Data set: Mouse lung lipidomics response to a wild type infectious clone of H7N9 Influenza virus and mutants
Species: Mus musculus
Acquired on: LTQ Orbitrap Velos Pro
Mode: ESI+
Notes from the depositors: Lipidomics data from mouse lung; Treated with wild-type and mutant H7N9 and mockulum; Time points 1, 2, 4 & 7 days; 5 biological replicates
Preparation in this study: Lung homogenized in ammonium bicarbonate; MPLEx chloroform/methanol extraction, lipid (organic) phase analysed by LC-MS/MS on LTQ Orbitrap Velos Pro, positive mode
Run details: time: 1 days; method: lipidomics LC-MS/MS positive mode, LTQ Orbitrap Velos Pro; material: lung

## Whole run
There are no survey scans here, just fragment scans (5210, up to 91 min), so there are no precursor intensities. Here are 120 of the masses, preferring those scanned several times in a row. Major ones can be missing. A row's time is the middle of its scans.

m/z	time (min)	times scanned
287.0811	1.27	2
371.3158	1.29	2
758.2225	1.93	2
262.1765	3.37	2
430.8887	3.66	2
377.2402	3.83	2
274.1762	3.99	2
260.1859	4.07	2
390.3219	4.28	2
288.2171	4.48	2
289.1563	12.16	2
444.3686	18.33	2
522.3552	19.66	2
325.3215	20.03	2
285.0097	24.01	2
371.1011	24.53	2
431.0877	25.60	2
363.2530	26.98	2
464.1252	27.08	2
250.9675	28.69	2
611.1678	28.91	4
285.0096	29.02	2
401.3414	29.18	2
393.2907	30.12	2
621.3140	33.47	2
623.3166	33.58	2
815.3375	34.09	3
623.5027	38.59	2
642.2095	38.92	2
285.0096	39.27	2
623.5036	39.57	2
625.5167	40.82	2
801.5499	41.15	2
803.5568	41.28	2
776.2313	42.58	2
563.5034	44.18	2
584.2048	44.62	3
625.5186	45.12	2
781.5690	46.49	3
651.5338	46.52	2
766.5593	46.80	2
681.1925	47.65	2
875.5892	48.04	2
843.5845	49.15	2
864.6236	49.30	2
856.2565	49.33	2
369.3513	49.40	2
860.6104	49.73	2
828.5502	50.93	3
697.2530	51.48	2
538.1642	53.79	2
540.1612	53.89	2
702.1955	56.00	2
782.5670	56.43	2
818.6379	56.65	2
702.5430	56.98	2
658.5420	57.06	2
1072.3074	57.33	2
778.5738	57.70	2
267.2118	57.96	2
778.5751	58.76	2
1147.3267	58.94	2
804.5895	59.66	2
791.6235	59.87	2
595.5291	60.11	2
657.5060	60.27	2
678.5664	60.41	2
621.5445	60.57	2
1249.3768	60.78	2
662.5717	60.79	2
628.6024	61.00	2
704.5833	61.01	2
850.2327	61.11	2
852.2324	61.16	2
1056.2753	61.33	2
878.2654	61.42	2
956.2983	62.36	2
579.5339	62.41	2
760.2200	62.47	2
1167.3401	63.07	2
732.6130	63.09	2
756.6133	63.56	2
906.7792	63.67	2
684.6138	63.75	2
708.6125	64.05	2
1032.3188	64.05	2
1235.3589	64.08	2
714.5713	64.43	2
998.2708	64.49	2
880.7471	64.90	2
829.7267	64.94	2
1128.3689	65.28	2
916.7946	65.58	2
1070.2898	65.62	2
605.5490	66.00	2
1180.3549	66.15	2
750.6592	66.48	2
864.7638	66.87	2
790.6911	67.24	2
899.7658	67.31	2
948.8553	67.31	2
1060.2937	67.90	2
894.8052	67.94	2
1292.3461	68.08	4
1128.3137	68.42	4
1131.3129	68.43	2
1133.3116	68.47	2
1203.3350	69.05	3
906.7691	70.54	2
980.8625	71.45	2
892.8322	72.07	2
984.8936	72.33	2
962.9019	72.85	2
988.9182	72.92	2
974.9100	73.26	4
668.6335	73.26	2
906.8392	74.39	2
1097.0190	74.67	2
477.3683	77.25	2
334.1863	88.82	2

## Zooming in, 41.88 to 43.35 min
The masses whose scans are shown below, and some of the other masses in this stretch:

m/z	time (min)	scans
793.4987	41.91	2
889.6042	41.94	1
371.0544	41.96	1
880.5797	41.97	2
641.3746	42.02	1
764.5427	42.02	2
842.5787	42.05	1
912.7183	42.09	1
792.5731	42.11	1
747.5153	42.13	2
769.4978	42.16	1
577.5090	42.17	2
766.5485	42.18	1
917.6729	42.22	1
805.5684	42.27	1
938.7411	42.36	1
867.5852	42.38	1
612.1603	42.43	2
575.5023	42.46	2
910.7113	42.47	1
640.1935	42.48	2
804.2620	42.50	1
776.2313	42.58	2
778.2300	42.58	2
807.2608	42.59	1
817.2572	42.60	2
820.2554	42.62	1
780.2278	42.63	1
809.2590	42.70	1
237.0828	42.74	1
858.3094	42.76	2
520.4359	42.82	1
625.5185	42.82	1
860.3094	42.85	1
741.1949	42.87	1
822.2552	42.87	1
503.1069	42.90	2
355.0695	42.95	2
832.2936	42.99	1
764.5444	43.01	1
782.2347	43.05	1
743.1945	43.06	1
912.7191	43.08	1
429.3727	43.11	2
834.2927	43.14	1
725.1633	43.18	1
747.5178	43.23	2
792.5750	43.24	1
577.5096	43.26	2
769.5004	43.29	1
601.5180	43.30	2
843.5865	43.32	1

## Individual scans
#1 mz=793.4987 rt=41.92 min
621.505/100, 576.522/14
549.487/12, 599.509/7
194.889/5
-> C42H75NaO10P+; most likely C42H75O10P as [M+Na]+. No structure assigned. A better scan would help confirm this.
Peak formulas, by exact mass:
621.505 C36H70NaO6+

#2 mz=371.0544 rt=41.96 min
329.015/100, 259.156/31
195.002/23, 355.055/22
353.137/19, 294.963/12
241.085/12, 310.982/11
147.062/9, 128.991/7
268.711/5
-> Reads as metal adduct ion. A better scan would help confirm this.

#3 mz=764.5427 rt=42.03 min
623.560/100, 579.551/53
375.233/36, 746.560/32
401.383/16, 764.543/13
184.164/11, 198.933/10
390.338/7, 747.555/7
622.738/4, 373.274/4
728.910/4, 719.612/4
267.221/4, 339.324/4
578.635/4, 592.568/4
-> Best ion formula, uncertain: C40H79NO10P+.
Peak formulas, by exact mass:
373.274 C24H37O3+
375.233 C26H31O2+
390.338 C25H44NO2+
592.568 C38H74NO3+
623.560 C39H75O5+
764.543 C40H79NO10P+ precursor

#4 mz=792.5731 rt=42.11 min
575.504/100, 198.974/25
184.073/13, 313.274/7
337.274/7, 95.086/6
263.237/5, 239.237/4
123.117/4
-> Best ion formula, uncertain: C42H83NO10P+.
Peak formulas, by exact mass:
95.086 C7H11+
123.117 C9H15+
184.073 C5H15NO4P+
239.237 C16H31O+
263.237 C18H31O+
313.274 C19H37O3+
337.274 C21H37O3+
575.504 C37H67O4+

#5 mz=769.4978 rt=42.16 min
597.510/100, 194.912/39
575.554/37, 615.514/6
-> Best ion formula, uncertain: C40H75NaO10P+. Another ion of the same compound would help confirm this.
Peak formulas, by exact mass:
615.514 C36H72O5P+

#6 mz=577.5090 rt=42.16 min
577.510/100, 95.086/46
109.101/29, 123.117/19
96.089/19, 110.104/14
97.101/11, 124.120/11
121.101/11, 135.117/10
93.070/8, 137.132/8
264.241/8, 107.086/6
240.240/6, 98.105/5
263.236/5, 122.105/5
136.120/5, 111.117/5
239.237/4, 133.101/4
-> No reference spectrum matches. Ranked ion formulas (unconfirmed): C39H65N2O+, score 0.09. Fragments with one fitting formula: 137.132 C10H17+, 135.117 C10H15+, 133.101 C10H13+, 123.117 C9H15+, 121.101 C9H13+, 111.117 C8H15+, 109.101 C8H13+, 107.086 C8H11+, 97.101 C7H13+, 95.086 C7H11+, 93.070 C7H9+.

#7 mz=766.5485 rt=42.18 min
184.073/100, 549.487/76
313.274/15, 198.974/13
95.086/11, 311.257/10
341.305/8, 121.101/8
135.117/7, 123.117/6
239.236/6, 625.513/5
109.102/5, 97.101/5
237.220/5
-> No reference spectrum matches. No confident formula. Fragments with one fitting formula: 135.117 C10H15+, 123.117 C9H15+, 121.101 C9H13+, 109.102 C8H13+, 95.086 C7H11+.

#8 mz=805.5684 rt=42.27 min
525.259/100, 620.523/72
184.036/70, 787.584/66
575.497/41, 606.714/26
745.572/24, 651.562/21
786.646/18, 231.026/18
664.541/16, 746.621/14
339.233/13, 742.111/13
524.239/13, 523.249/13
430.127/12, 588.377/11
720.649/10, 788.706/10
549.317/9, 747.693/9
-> Best ion formula, uncertain: C42H82N2O10P+. A better scan would help confirm this.

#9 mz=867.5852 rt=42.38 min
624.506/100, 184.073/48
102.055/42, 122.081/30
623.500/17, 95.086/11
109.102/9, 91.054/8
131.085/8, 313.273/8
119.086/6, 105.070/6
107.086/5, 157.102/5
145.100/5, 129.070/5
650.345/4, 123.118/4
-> Best ion formula, uncertain: C47H84N2O10P+. A better scan would help confirm this.
Peak formulas, by exact mass:
91.054 C7H7+
95.086 C7H11+
102.055 C4H8NO2+
105.070 C8H9+
107.086 C8H11+
109.102 C8H13+
119.086 C9H11+
122.081 C4H12NO3+
129.070 C10H9+
131.085 C10H11+
145.100 C11H13+
157.102 C12H13+
184.073 C5H15NO4P+
313.273 C19H37O3+

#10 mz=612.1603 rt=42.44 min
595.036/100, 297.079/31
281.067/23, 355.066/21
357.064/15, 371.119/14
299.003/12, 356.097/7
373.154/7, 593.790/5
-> Reads as siloxane background ion. A better scan would help confirm this.

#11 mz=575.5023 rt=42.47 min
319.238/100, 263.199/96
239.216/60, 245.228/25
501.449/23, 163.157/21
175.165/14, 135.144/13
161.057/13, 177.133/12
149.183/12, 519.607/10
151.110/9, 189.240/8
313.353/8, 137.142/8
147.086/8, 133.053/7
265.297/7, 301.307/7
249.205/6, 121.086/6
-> Composition C37H67O4+; not identified further. A better scan would help confirm this.

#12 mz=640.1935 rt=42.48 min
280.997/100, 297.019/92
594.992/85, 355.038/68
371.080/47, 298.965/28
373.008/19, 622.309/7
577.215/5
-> Reads as siloxane background ion. A better scan would help confirm this.

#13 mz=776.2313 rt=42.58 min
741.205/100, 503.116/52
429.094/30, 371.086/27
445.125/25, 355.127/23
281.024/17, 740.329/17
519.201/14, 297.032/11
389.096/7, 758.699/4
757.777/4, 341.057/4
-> Reads as siloxane background ion. A better scan would help confirm this.

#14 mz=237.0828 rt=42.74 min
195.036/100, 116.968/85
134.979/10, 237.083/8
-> Reads as inorganic or metal-containing ion.

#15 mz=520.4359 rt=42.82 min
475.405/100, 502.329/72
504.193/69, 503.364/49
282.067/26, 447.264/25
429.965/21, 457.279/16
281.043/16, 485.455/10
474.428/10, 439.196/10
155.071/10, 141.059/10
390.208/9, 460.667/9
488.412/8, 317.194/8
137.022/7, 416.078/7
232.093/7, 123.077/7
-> Best ion formula, uncertain: C32H58NO4+. Some main peaks are unassigned, so the spectrum may be mixed.

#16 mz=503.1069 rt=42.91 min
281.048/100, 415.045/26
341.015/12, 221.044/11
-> Reads as siloxane background ion. A better scan would help confirm this.

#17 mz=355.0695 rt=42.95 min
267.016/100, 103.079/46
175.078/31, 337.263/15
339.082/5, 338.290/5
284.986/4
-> Reads as siloxane background ion. A better scan would help confirm this.

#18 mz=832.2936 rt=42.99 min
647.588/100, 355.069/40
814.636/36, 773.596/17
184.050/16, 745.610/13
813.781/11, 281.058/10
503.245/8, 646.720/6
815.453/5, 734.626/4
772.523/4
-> Reads as siloxane background ion. A better scan would help confirm this.

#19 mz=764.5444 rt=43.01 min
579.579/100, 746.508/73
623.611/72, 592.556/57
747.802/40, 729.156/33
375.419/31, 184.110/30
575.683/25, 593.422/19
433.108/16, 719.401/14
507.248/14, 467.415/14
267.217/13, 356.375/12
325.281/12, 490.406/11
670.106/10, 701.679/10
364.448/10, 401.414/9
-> Best ion formula, uncertain: C40H79NO10P+. A better scan would help confirm this.

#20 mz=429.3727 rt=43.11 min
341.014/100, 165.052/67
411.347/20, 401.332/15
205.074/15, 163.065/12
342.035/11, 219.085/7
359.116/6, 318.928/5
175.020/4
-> Best ion formula, uncertain: C29H49O2+. A better scan would help confirm this. Some main peaks are unassigned, so the spectrum may be mixed.

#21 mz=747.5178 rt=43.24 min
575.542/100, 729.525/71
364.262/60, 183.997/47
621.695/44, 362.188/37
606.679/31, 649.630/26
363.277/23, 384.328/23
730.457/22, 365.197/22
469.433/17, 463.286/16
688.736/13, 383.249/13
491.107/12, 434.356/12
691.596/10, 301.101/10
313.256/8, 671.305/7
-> Best ion formula, uncertain: C40H76O10P+. A better scan would help confirm this.

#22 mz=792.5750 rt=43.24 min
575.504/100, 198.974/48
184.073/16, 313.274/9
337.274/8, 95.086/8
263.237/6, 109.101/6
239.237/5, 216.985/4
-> Best ion formula, uncertain: C42H83NO10P+.
Peak formulas, by exact mass:
95.086 C7H11+
109.101 C8H13+
184.073 C5H15NO4P+
239.237 C16H31O+
263.237 C18H31O+
313.274 C19H37O3+
337.274 C21H37O3+
575.504 C37H67O4+

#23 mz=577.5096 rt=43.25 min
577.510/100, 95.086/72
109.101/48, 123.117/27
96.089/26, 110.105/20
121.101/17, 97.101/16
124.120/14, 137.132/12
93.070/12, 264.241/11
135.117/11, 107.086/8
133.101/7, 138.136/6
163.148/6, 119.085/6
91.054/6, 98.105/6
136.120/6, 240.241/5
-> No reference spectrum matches. No confident formula. Fragments with one fitting formula: 163.148 C12H19+, 137.132 C10H17+, 135.117 C10H15+, 133.101 C10H13+, 123.117 C9H15+, 121.101 C9H13+, 119.085 C9H11+, 109.101 C8H13+, 107.086 C8H11+, 97.101 C7H13+, 95.086 C7H11+, 93.070 C7H9+, 91.054 C7H7+.

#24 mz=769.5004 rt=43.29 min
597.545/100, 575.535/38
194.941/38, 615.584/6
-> Best ion formula, uncertain: C42H74O10P+. A better scan would help confirm this.

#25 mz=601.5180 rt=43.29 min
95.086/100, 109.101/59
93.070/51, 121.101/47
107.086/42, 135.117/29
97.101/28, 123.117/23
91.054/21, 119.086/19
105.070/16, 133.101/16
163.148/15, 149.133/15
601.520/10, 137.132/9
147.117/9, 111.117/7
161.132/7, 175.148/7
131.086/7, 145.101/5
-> C39H69O4+; most likely C39H70O5 as [M+H-H2O]+. No structure assigned.
Peak formulas, by exact mass:
91.054 C7H7+
93.070 C7H9+
95.086 C7H11+
97.101 C7H13+
105.070 C8H9+
107.086 C8H11+
109.101 C8H13+
111.117 C8H15+
119.086 C9H11+
121.101 C9H13+
123.117 C9H15+
131.086 C10H11+
133.101 C10H13+
135.117 C10H15+
137.132 C10H17+
145.101 C11H13+
147.117 C11H15+
149.133 C11H17+
161.132 C12H17+
163.148 C12H19+
175.148 C13H19+
601.520 C39H69O4+ precursor

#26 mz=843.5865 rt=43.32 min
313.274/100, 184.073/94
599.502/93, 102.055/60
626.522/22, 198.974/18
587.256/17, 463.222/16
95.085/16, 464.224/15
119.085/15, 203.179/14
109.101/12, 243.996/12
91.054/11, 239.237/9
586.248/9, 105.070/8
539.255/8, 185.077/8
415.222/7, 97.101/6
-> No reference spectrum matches. No confident formula. Fragments with one fitting formula: 119.085 C9H11+, 109.101 C8H13+, 105.070 C8H9+, 102.055 C4H8NO2+, 97.101 C7H13+, 95.085 C7H11+, 91.054 C7H7+.

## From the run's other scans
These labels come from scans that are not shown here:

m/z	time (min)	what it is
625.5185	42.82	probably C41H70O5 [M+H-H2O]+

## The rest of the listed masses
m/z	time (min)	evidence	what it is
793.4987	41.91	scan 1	probably C42H75O10P [M+Na]+
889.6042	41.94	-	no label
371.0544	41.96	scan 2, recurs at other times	probably a metal adduct ion (perhaps background, or a peak's tail)
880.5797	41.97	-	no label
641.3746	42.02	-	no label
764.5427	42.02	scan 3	tentatively C40H79NO10P+
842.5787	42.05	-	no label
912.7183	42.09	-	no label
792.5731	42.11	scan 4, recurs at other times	tentatively C42H83NO10P+ (perhaps background, or a peak's tail)
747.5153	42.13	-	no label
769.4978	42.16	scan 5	tentatively C40H75NaO10P+
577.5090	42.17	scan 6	no label
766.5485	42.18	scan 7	no label
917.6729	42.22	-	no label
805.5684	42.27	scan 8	tentatively C42H82N2O10P+
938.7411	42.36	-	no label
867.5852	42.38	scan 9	tentatively C47H84N2O10P+
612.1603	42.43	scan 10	probably a siloxane background ion
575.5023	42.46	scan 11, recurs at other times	probably C37H67O4+ (perhaps background, or a peak's tail)
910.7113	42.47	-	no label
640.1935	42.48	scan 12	probably a siloxane background ion
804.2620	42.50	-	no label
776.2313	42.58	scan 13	probably a siloxane background ion
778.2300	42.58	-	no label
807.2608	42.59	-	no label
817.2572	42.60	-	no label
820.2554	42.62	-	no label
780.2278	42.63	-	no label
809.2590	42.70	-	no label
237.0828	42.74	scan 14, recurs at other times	probably an inorganic or metal-containing ion (perhaps background, or a peak's tail)
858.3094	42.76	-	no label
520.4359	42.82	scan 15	tentatively C32H58NO4+ (the spectrum may be mixed)
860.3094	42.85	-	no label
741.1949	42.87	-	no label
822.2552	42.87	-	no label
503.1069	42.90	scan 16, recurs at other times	probably a siloxane background ion (perhaps background, or a peak's tail)
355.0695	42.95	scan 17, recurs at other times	probably a siloxane background ion (perhaps background, or a peak's tail)
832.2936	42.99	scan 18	probably a siloxane background ion
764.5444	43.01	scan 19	tentatively C40H79NO10P+
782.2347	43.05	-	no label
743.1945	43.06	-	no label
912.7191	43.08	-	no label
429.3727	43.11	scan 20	tentatively C29H49O2+ (the spectrum may be mixed)
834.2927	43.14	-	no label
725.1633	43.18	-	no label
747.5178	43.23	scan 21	tentatively C40H76O10P+
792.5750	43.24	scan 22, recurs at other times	tentatively C42H83NO10P+ (perhaps background, or a peak's tail)
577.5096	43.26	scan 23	no label
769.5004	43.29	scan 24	tentatively C42H74O10P+
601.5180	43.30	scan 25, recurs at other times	probably C39H70O5 [M+H-H2O]+ (perhaps background, or a peak's tail)
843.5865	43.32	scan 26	no label